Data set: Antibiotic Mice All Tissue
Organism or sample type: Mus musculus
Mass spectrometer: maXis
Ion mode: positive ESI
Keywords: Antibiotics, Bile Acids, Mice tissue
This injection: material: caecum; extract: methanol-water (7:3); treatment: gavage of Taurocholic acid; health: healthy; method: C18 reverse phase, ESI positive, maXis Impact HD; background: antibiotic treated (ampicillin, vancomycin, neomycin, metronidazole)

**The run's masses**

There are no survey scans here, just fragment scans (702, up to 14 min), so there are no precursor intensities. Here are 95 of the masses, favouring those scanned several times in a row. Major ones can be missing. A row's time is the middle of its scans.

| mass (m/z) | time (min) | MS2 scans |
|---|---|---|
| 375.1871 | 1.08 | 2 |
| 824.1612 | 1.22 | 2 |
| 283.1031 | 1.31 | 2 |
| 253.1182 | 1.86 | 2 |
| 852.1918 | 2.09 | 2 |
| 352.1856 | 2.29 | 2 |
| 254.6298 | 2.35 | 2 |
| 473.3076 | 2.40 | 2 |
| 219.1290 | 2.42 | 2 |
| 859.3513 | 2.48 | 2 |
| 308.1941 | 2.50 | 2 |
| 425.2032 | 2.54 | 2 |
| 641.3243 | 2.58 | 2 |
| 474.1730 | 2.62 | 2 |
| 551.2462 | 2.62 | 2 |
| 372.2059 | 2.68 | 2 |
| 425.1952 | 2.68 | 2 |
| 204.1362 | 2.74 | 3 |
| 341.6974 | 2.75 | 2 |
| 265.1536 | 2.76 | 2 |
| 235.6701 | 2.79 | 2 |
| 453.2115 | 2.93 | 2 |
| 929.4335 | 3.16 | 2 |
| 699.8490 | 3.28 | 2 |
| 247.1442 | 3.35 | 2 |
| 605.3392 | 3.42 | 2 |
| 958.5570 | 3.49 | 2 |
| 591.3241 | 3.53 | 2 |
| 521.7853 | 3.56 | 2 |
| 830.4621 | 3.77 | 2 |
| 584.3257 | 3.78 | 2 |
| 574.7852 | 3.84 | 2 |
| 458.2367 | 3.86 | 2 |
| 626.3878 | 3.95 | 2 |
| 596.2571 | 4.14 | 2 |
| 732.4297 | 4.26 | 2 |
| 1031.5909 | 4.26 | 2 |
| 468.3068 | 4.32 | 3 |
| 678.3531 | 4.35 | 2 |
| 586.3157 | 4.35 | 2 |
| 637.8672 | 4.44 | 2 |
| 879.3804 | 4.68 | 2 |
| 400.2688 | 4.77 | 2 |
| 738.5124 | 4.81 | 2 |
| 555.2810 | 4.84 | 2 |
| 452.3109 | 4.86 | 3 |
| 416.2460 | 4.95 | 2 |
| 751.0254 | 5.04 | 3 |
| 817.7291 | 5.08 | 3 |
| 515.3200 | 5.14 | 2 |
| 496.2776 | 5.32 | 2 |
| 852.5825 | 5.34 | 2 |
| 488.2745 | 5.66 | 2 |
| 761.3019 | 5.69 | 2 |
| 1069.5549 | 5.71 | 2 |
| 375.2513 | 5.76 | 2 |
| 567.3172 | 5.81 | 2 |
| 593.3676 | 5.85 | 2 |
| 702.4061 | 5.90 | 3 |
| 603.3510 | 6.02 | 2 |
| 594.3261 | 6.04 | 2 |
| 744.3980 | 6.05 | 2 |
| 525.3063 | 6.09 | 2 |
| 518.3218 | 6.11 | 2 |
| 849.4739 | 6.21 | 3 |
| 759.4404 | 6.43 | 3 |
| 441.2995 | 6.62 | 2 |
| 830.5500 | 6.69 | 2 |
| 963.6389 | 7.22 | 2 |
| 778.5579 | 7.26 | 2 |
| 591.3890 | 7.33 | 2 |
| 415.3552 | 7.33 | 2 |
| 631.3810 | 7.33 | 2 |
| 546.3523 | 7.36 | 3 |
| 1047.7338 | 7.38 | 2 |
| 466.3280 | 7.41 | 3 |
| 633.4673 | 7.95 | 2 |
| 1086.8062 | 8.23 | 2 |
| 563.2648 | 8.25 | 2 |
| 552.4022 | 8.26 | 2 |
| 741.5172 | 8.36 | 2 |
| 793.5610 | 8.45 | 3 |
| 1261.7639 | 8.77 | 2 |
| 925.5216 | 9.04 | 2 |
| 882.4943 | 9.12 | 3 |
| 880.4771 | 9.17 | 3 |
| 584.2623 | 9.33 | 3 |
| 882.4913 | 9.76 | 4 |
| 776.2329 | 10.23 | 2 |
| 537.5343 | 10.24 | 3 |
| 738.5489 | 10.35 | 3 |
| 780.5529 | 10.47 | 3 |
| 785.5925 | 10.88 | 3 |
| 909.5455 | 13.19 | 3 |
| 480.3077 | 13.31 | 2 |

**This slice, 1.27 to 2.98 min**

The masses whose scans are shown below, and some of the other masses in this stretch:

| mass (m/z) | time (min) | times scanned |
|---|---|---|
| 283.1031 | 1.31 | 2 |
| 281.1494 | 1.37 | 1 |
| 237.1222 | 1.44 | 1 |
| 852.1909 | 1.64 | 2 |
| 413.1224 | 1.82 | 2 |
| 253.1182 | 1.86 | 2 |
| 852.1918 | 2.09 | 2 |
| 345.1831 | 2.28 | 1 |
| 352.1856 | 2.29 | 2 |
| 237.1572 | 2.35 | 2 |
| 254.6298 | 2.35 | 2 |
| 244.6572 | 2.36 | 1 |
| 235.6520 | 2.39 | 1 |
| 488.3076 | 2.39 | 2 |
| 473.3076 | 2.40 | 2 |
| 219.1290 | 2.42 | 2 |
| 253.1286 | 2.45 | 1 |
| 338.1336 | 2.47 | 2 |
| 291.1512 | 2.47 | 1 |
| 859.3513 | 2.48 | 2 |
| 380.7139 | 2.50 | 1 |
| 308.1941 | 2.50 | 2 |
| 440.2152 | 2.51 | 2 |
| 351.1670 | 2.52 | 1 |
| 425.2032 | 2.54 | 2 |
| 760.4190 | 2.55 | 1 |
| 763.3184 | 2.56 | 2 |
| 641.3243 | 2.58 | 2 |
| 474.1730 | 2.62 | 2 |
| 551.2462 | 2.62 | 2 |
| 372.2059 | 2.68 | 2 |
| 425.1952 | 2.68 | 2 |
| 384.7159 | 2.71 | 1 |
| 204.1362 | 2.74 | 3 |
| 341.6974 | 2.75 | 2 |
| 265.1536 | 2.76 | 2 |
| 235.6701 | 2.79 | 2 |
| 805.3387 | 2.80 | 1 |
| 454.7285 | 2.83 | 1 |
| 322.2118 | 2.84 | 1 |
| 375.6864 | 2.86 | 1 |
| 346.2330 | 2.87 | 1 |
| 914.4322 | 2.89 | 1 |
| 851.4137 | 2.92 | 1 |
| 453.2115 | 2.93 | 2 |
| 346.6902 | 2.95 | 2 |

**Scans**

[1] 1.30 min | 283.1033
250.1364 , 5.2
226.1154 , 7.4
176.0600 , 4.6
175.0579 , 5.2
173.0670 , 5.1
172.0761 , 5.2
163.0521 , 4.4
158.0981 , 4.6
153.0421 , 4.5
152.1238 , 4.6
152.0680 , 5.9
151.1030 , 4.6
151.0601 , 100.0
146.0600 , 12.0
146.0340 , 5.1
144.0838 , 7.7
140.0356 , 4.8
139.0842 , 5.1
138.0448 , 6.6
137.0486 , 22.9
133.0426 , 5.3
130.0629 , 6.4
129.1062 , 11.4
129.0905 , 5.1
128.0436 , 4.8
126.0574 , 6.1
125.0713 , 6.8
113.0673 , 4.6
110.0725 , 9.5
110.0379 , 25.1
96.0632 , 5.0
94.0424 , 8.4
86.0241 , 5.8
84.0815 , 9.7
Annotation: C11H15N4O5+; most likely C11H14N4O5 as [M+H]+. No structure assigned. Confidence 0.96.
Annotated peaks:
  173.0670 = C5H9N4O3+
  146.0600 = C9H8NO+
  146.0340 = C7H4N3O+
  129.0905 = C7H13O2+
  125.0713 = C6H9N2O+
  86.0241 = C3H4NO2+
  84.0815 = C5H10N+
Candidates for C11H14N4O5 [M+H]+, with the chance of each:
  1-Methylinosine, Cn1cnc2c(ncn2C2OC(CO)C(O)C2O)c1=O, p=0.18
  not listed, p=0.82

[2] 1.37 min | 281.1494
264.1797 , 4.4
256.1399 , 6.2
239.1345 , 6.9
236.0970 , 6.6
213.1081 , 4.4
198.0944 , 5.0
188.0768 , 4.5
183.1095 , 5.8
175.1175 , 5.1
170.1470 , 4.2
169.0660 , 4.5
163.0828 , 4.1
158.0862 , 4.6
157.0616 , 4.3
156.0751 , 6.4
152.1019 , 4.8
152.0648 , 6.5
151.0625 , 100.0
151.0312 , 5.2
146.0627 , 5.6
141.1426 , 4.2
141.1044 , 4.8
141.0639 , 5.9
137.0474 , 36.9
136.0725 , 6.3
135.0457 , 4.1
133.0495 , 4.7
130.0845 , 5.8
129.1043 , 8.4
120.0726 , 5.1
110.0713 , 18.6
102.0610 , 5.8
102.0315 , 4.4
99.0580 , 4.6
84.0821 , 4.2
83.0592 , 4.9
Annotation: C14H21N2O4+; most likely C14H20N2O4 as [M+H]+. No structure assigned. A better scan would help confirm this. Confidence 0.75.
Annotated peaks:
  157.0616 = C6H9N2O3+
  151.0625 = C8H9NO2+•
  137.0474 = C7H7NO2+•
  133.0495 = C5H9O4+
  83.0592 = C4H7N2+

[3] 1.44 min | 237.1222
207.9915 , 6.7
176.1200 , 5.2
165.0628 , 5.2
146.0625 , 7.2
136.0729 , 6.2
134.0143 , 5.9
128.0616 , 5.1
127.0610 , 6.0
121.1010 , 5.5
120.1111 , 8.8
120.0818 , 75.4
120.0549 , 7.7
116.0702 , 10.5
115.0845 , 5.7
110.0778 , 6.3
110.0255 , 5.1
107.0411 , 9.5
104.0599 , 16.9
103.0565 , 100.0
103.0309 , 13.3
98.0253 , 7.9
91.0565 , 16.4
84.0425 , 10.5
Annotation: C12H17N2O3+; most likely C12H16N2O3 as [M+H]+. No structure assigned. Some main peaks are unassigned, so the spectrum may be mixed.

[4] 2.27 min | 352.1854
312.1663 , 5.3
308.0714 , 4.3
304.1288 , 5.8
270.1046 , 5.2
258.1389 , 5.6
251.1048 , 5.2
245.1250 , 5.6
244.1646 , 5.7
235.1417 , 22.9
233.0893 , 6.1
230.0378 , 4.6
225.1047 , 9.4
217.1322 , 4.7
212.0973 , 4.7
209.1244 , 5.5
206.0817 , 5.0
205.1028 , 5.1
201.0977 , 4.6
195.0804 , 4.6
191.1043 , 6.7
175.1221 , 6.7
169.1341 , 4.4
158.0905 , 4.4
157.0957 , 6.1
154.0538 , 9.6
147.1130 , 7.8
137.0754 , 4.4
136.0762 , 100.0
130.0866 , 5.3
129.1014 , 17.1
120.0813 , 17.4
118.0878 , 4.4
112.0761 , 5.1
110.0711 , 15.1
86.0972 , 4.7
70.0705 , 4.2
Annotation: C17H26N3O5+; most likely C17H25N3O5 as [M+H]+. No structure assigned. A better scan would help confirm this. Confidence 0.82.
Annotated peaks:
  304.1288 = C15H18N3O4+
  244.1646 = C11H22N3O3+
  217.1322 = C13H17N2O+
  206.0817 = C11H12NO3+
  195.0804 = C14H11O+
  175.1221 = C11H15N2+
  169.1341 = C9H17N2O+
  157.0957 = C7H13N2O2+
  147.1130 = C6H15N2O2+
  136.0762 = C8H10NO+
  130.0866 = C6H12NO2+
  129.1014 = C6H13N2O+
  112.0761 = C6H10NO+
  110.0711 = C5H8N3+
  86.0972 = C5H12N+
Candidates for C17H25N3O5 [M+H]+, with the chance of each:
  Tyr-Val-Ala, CC(NC(=O)C(NC(=O)C(N)Cc1ccc(O)cc1)C(C)C)C(=O)O, p=0.25
  Tyr-Ala-Val, CC(NC(=O)C(N)Cc1ccc(O)cc1)C(=O)NC(C(=O)O)C(C)C, p=0.13
  Val-Tyr-Ala, CC(NC(=O)C(Cc1ccc(O)cc1)NC(=O)C(N)C(C)C)C(=O)O, p=0.03
  Ala-Tyr-Val, CC(N)C(=O)NC(Cc1ccc(O)cc1)C(=O)NC(C(=O)O)C(C)C, p=0.03
  not listed, p=0.56

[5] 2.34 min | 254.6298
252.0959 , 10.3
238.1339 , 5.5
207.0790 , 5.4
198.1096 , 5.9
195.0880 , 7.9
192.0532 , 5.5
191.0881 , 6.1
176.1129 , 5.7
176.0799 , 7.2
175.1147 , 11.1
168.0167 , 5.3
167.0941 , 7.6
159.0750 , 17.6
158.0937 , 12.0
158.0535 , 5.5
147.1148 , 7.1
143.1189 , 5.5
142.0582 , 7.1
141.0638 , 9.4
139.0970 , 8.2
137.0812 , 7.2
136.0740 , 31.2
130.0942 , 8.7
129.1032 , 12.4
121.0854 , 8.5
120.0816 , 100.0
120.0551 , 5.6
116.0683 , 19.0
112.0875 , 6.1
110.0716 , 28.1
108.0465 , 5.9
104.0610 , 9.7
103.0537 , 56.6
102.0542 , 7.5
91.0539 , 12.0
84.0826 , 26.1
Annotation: Not annotated.

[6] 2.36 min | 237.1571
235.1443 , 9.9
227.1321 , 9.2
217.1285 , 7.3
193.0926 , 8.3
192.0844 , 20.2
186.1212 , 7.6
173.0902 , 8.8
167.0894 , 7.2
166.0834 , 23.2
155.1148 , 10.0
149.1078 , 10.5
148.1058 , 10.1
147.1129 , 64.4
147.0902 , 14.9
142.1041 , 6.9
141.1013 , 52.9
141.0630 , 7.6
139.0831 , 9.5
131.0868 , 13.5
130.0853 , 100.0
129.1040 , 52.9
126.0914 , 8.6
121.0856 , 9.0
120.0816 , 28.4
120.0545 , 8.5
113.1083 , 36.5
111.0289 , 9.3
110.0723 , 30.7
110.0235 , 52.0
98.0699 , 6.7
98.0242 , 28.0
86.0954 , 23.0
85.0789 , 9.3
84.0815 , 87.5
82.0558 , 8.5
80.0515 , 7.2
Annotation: Fragments with one fitting formula: 86.0954 C5H12N+, 84.0815 C5H10N+. Possible markers: 86.0954 (leucine or isoleucine immonium), 84.0815 (lysine or pipecolate immonium).

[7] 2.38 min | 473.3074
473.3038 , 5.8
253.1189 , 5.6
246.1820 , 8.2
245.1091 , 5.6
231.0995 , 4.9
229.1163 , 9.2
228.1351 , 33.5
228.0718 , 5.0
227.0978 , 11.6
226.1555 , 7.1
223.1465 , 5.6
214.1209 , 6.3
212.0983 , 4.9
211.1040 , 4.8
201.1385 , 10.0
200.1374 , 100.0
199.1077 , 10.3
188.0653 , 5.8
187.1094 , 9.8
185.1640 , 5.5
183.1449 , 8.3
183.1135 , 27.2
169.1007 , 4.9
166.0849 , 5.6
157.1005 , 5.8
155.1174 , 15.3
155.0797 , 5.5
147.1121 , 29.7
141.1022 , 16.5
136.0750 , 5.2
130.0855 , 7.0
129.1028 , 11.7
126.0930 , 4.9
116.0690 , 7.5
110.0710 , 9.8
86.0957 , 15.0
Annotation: Tentative composition C21H41N6O6+. Confidence 0.54.
Annotated peaks:
  473.3038 = C21H41N6O6+ (precursor)
  228.0718 = C7H10N5O4+
  227.0978 = C5H15N4O6+
  226.1555 = C11H20N3O2+
  223.1465 = C17H19+
  211.1040 = C5H15N4O5+
  199.1077 = C9H15N2O3+
  188.0653 = C6H10N3O4+
  185.1640 = C10H21N2O+
  183.1135 = C9H15N2O2+
  169.1007 = C13H13+
  157.1005 = C12H13+
  155.1174 = C8H15N2O+
  147.1121 = C6H15N2O2+
  141.1022 = C7H13N2O+
  136.0750 = C8H10NO+
  130.0855 = C6H12NO2+
  129.1028 = C6H13N2O+
  110.0710 = C5H8N3+
  86.0957 = C5H12N+

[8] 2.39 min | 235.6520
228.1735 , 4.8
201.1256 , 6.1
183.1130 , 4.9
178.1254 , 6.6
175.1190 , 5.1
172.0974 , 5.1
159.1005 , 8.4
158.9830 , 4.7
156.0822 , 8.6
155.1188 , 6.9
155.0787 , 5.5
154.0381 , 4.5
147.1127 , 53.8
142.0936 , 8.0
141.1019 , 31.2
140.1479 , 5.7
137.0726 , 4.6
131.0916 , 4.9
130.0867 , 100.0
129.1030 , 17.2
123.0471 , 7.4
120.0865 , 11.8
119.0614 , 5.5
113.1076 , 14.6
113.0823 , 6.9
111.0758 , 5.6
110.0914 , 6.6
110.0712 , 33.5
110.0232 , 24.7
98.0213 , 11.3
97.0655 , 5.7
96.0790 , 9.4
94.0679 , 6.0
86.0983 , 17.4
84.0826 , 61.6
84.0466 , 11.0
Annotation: Not annotated.

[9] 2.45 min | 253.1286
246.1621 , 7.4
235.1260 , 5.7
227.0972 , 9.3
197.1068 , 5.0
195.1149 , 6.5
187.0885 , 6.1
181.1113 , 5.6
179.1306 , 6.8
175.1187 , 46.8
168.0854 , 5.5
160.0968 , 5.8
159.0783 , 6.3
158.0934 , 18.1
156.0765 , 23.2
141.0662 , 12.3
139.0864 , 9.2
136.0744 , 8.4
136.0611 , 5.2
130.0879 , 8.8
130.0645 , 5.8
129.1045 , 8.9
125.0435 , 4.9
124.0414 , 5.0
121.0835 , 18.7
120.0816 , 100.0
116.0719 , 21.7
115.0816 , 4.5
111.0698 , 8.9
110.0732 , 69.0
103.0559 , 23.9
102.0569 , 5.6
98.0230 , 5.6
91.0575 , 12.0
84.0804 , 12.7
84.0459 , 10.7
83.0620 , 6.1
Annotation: Tentative composition C11H17N4O3+. This spectrum alone may not be enough to confirm it. Confidence 0.57.
Annotated peaks:
  156.0765 = C6H10N3O2+ (loss of C5H7NO)
  141.0662 = C6H9N2O2+
  139.0864 = C7H11N2O+
  136.0744 = C8H10NO+
  130.0645 = C9H8N+
  98.0230 = C4H4NO2+
  84.0804 = C5H10N+
Candidates for C11H16N4O3 [M+H]+, with the chance of each:
  Histidylproline, NC(Cc1c[nH]cn1)C(=O)N1CCCC1C(=O)O, p=0.09
  Pro-His, O=C(O)C(Cc1cnc[nH]1)NC(=O)C1CCCN1, p=0.03
  not listed, p=0.88

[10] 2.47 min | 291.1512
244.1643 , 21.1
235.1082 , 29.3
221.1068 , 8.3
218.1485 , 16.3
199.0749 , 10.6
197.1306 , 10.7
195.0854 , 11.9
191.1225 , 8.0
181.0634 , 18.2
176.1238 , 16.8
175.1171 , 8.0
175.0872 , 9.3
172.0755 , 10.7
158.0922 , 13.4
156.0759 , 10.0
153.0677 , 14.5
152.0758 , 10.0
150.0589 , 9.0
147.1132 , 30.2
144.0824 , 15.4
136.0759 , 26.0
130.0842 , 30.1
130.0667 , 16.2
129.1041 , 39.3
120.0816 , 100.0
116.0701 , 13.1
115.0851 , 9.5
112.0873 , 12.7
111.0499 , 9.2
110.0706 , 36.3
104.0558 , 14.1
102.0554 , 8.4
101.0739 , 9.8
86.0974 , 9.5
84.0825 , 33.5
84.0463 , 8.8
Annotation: Fragments with one fitting formula: 115.0851 C5H11N2O+, 102.0554 C4H8NO2+, 86.0974 C5H12N+.

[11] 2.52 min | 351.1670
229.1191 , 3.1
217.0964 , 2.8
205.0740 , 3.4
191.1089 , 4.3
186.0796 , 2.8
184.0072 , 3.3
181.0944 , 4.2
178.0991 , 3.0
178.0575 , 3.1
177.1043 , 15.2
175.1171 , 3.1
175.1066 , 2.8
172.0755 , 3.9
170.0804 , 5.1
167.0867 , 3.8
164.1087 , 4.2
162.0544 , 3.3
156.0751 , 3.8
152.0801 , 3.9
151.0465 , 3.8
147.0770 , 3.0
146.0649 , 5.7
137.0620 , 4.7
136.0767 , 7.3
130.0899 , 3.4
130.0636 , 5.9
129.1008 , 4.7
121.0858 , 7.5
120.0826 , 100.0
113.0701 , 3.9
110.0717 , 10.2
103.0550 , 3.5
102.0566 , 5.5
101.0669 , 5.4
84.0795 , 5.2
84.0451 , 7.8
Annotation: Fragments with one fitting formula: 84.0795 C5H10N+, 84.0451 C4H6NO+.

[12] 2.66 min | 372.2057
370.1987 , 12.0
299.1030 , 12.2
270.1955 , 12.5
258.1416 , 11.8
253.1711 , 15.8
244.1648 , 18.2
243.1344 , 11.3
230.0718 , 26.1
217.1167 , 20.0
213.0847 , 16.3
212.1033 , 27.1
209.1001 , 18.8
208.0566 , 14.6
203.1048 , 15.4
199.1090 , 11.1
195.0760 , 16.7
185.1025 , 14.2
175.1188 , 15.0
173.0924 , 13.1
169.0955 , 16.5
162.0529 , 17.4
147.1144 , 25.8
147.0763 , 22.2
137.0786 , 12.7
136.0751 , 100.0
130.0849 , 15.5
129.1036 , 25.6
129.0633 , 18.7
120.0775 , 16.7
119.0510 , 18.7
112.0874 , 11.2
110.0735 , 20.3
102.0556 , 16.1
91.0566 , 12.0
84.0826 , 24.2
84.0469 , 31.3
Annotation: Fragments with one fitting formula: 102.0556 C4H8NO2+.

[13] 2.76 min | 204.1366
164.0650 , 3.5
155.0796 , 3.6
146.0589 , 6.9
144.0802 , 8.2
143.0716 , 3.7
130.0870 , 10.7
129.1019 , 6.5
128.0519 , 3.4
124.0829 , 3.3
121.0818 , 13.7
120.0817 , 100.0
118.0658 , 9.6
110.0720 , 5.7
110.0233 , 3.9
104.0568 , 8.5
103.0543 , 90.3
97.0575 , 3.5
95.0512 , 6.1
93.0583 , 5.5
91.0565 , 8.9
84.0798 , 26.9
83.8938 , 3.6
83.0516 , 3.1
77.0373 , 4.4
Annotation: Fragments with one fitting formula: 144.0802 C10H10N+, 130.0870 C6H12NO2+, 103.0543 C8H7+, 84.0798 C5H10N+. Possible markers: 84.0798 (lysine or pipecolate immonium). Formula candidates: C13H18NO+ 0.47.

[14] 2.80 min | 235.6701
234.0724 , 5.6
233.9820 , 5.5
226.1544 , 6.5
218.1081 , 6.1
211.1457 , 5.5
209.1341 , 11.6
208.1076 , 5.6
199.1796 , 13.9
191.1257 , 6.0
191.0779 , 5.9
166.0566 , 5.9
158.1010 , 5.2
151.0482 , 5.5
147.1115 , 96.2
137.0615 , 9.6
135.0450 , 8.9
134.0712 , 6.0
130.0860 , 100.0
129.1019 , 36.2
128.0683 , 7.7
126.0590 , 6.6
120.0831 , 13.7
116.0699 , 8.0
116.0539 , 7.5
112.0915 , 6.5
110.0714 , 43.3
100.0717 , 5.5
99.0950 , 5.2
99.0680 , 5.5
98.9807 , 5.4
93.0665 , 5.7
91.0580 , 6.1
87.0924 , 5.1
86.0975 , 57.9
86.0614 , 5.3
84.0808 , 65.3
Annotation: Unknown.

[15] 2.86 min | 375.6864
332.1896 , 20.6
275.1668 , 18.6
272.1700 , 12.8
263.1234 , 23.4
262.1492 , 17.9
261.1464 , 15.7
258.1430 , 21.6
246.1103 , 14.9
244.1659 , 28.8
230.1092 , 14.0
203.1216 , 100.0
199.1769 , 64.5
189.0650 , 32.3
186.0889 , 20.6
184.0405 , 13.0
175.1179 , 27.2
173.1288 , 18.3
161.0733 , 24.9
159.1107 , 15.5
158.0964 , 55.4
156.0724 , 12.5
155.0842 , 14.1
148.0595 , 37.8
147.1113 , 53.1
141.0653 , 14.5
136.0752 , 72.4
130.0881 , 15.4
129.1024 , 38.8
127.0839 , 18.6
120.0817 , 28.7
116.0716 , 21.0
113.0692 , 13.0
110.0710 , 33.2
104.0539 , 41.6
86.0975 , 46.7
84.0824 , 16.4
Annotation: Fragments with one fitting formula: 158.0964 C11H12N+, 147.1113 C6H15N2O2+, 116.0716 C5H10NO2+.

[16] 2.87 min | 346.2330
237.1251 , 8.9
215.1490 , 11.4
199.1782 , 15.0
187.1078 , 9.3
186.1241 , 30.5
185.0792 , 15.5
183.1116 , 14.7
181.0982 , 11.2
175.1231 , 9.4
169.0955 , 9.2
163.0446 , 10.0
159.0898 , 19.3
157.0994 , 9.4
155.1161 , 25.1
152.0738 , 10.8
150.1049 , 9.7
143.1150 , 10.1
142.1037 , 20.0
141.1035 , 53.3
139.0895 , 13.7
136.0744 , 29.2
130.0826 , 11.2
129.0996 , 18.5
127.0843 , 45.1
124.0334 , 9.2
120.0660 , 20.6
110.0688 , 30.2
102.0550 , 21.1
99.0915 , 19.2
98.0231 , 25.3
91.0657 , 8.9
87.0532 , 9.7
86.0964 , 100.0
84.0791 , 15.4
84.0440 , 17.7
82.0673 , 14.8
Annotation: Tentative composition C16H32N3O5+. Another ion of the same compound would help confirm this. Confidence 0.57.
Annotated peaks:
  187.1078 = C8H15N2O3+
  186.1241 = C8H16N3O2+
  183.1116 = C9H15N2O2+
  175.1231 = C11H15N2+
  169.0955 = C8H13N2O2+
  136.0744 = C8H10NO+
  102.0550 = C4H8NO2+
  99.0915 = C5H11N2+
  98.0231 = C4H4NO2+
  86.0964 = C5H12N+
  84.0440 = C4H6NO+

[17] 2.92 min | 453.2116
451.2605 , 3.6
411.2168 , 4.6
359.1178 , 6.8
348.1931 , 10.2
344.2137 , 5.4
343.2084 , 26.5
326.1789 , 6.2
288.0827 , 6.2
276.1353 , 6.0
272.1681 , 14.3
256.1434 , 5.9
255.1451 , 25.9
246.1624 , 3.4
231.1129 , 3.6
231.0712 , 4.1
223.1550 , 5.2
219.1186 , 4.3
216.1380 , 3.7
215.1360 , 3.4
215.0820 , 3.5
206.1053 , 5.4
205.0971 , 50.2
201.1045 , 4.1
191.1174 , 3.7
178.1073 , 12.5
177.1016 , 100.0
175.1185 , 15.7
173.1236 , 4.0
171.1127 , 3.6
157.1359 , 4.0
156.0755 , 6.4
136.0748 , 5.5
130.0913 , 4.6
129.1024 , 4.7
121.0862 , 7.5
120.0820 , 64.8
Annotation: Tentative composition C24H29N4O5+. A better scan would help confirm this. Confidence 0.86.
Annotated peaks:
  256.1434 = C15H18N3O+
  255.1451 = C11H19N4O3+
  231.0712 = C7H11N4O5+
  205.0971 = C11H13N2O2+
  177.1016 = C10H13N2O+
  175.1185 = C6H15N4O2+
  156.0755 = C6H10N3O2+
  136.0748 = C8H10NO+
  129.1024 = C6H13N2O+

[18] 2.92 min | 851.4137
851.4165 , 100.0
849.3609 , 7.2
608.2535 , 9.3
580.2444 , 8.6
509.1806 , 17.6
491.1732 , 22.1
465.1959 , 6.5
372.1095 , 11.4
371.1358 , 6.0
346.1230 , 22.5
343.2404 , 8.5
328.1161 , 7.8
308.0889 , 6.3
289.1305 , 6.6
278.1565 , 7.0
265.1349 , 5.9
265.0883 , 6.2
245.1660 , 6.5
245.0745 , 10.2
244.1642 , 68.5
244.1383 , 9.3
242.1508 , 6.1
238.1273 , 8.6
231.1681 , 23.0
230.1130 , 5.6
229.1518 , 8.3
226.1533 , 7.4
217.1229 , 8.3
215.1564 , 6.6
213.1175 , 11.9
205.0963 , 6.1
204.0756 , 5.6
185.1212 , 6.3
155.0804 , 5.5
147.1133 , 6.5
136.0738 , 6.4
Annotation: Tentative composition C36H60N8NaO14+. Another ion of the same compound would help confirm this. Confidence 0.51.
Annotated peaks:
  851.4165 = C36H60N8NaO14+ (precursor)
  217.1229 = C14H17O2+
  205.0963 = C11H13N2O2+
  204.0756 = C10H10N3O2+
  155.0804 = C7H11N2O2+
  136.0738 = C6H11NNaO+

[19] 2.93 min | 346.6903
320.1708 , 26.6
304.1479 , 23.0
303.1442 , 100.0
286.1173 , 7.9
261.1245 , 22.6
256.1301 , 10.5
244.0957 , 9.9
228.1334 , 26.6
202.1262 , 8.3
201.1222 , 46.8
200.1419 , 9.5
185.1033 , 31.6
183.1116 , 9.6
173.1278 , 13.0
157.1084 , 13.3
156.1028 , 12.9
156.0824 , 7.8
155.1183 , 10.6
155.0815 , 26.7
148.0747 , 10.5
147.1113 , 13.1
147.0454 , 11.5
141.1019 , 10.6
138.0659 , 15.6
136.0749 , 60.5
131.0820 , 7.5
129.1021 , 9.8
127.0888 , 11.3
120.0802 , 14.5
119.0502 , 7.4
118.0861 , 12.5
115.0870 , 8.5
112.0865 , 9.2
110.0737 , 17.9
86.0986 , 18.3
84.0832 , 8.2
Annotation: Fragments with one fitting formula: 118.0861 C5H12NO2+, 115.0870 C5H11N2O+.

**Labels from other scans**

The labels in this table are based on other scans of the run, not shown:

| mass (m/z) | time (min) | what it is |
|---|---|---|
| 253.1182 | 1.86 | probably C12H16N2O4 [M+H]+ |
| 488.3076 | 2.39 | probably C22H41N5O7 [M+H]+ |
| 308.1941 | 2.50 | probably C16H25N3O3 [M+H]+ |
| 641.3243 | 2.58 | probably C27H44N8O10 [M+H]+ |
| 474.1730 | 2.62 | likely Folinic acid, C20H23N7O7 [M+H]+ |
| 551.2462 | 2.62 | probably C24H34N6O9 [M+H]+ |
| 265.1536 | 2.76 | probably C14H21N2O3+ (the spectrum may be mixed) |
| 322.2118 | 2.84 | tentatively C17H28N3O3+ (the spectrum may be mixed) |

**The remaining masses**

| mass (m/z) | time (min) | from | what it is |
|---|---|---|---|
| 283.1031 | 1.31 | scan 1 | probably C11H14N4O5 [M+H]+ |
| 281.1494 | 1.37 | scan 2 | probably C14H20N2O4 [M+H]+ |
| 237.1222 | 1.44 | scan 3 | probably C12H16N2O3 [M+H]+ (the spectrum may be mixed) |
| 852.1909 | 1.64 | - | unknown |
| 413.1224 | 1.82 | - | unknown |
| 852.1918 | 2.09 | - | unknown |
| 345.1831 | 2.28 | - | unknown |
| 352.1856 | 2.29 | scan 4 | probably C17H25N3O5 [M+H]+ |
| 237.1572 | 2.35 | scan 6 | unknown |
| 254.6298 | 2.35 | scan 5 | unknown |
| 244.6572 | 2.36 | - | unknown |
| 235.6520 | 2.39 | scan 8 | unknown |
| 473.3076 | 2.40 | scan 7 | tentatively C21H41N6O6+ |
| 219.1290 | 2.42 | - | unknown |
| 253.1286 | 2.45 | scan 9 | tentatively C11H17N4O3+ |
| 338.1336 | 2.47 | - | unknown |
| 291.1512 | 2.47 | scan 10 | unknown |
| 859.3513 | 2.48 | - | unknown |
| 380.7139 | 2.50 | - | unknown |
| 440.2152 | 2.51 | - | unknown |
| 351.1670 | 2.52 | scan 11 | unknown |
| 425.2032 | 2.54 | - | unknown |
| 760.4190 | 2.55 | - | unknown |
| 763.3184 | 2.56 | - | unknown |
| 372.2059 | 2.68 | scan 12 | unknown |
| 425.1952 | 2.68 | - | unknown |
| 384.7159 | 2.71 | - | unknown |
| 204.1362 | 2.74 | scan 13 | unknown |
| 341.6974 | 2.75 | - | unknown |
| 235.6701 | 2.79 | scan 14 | unknown |
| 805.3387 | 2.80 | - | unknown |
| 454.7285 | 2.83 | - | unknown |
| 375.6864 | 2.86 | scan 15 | unknown |
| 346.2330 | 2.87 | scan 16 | tentatively C16H32N3O5+ |
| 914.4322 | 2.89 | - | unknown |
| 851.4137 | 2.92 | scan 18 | tentatively C36H60N8NaO14+ |
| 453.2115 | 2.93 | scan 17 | tentatively C24H29N4O5+ |
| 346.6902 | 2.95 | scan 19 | unknown |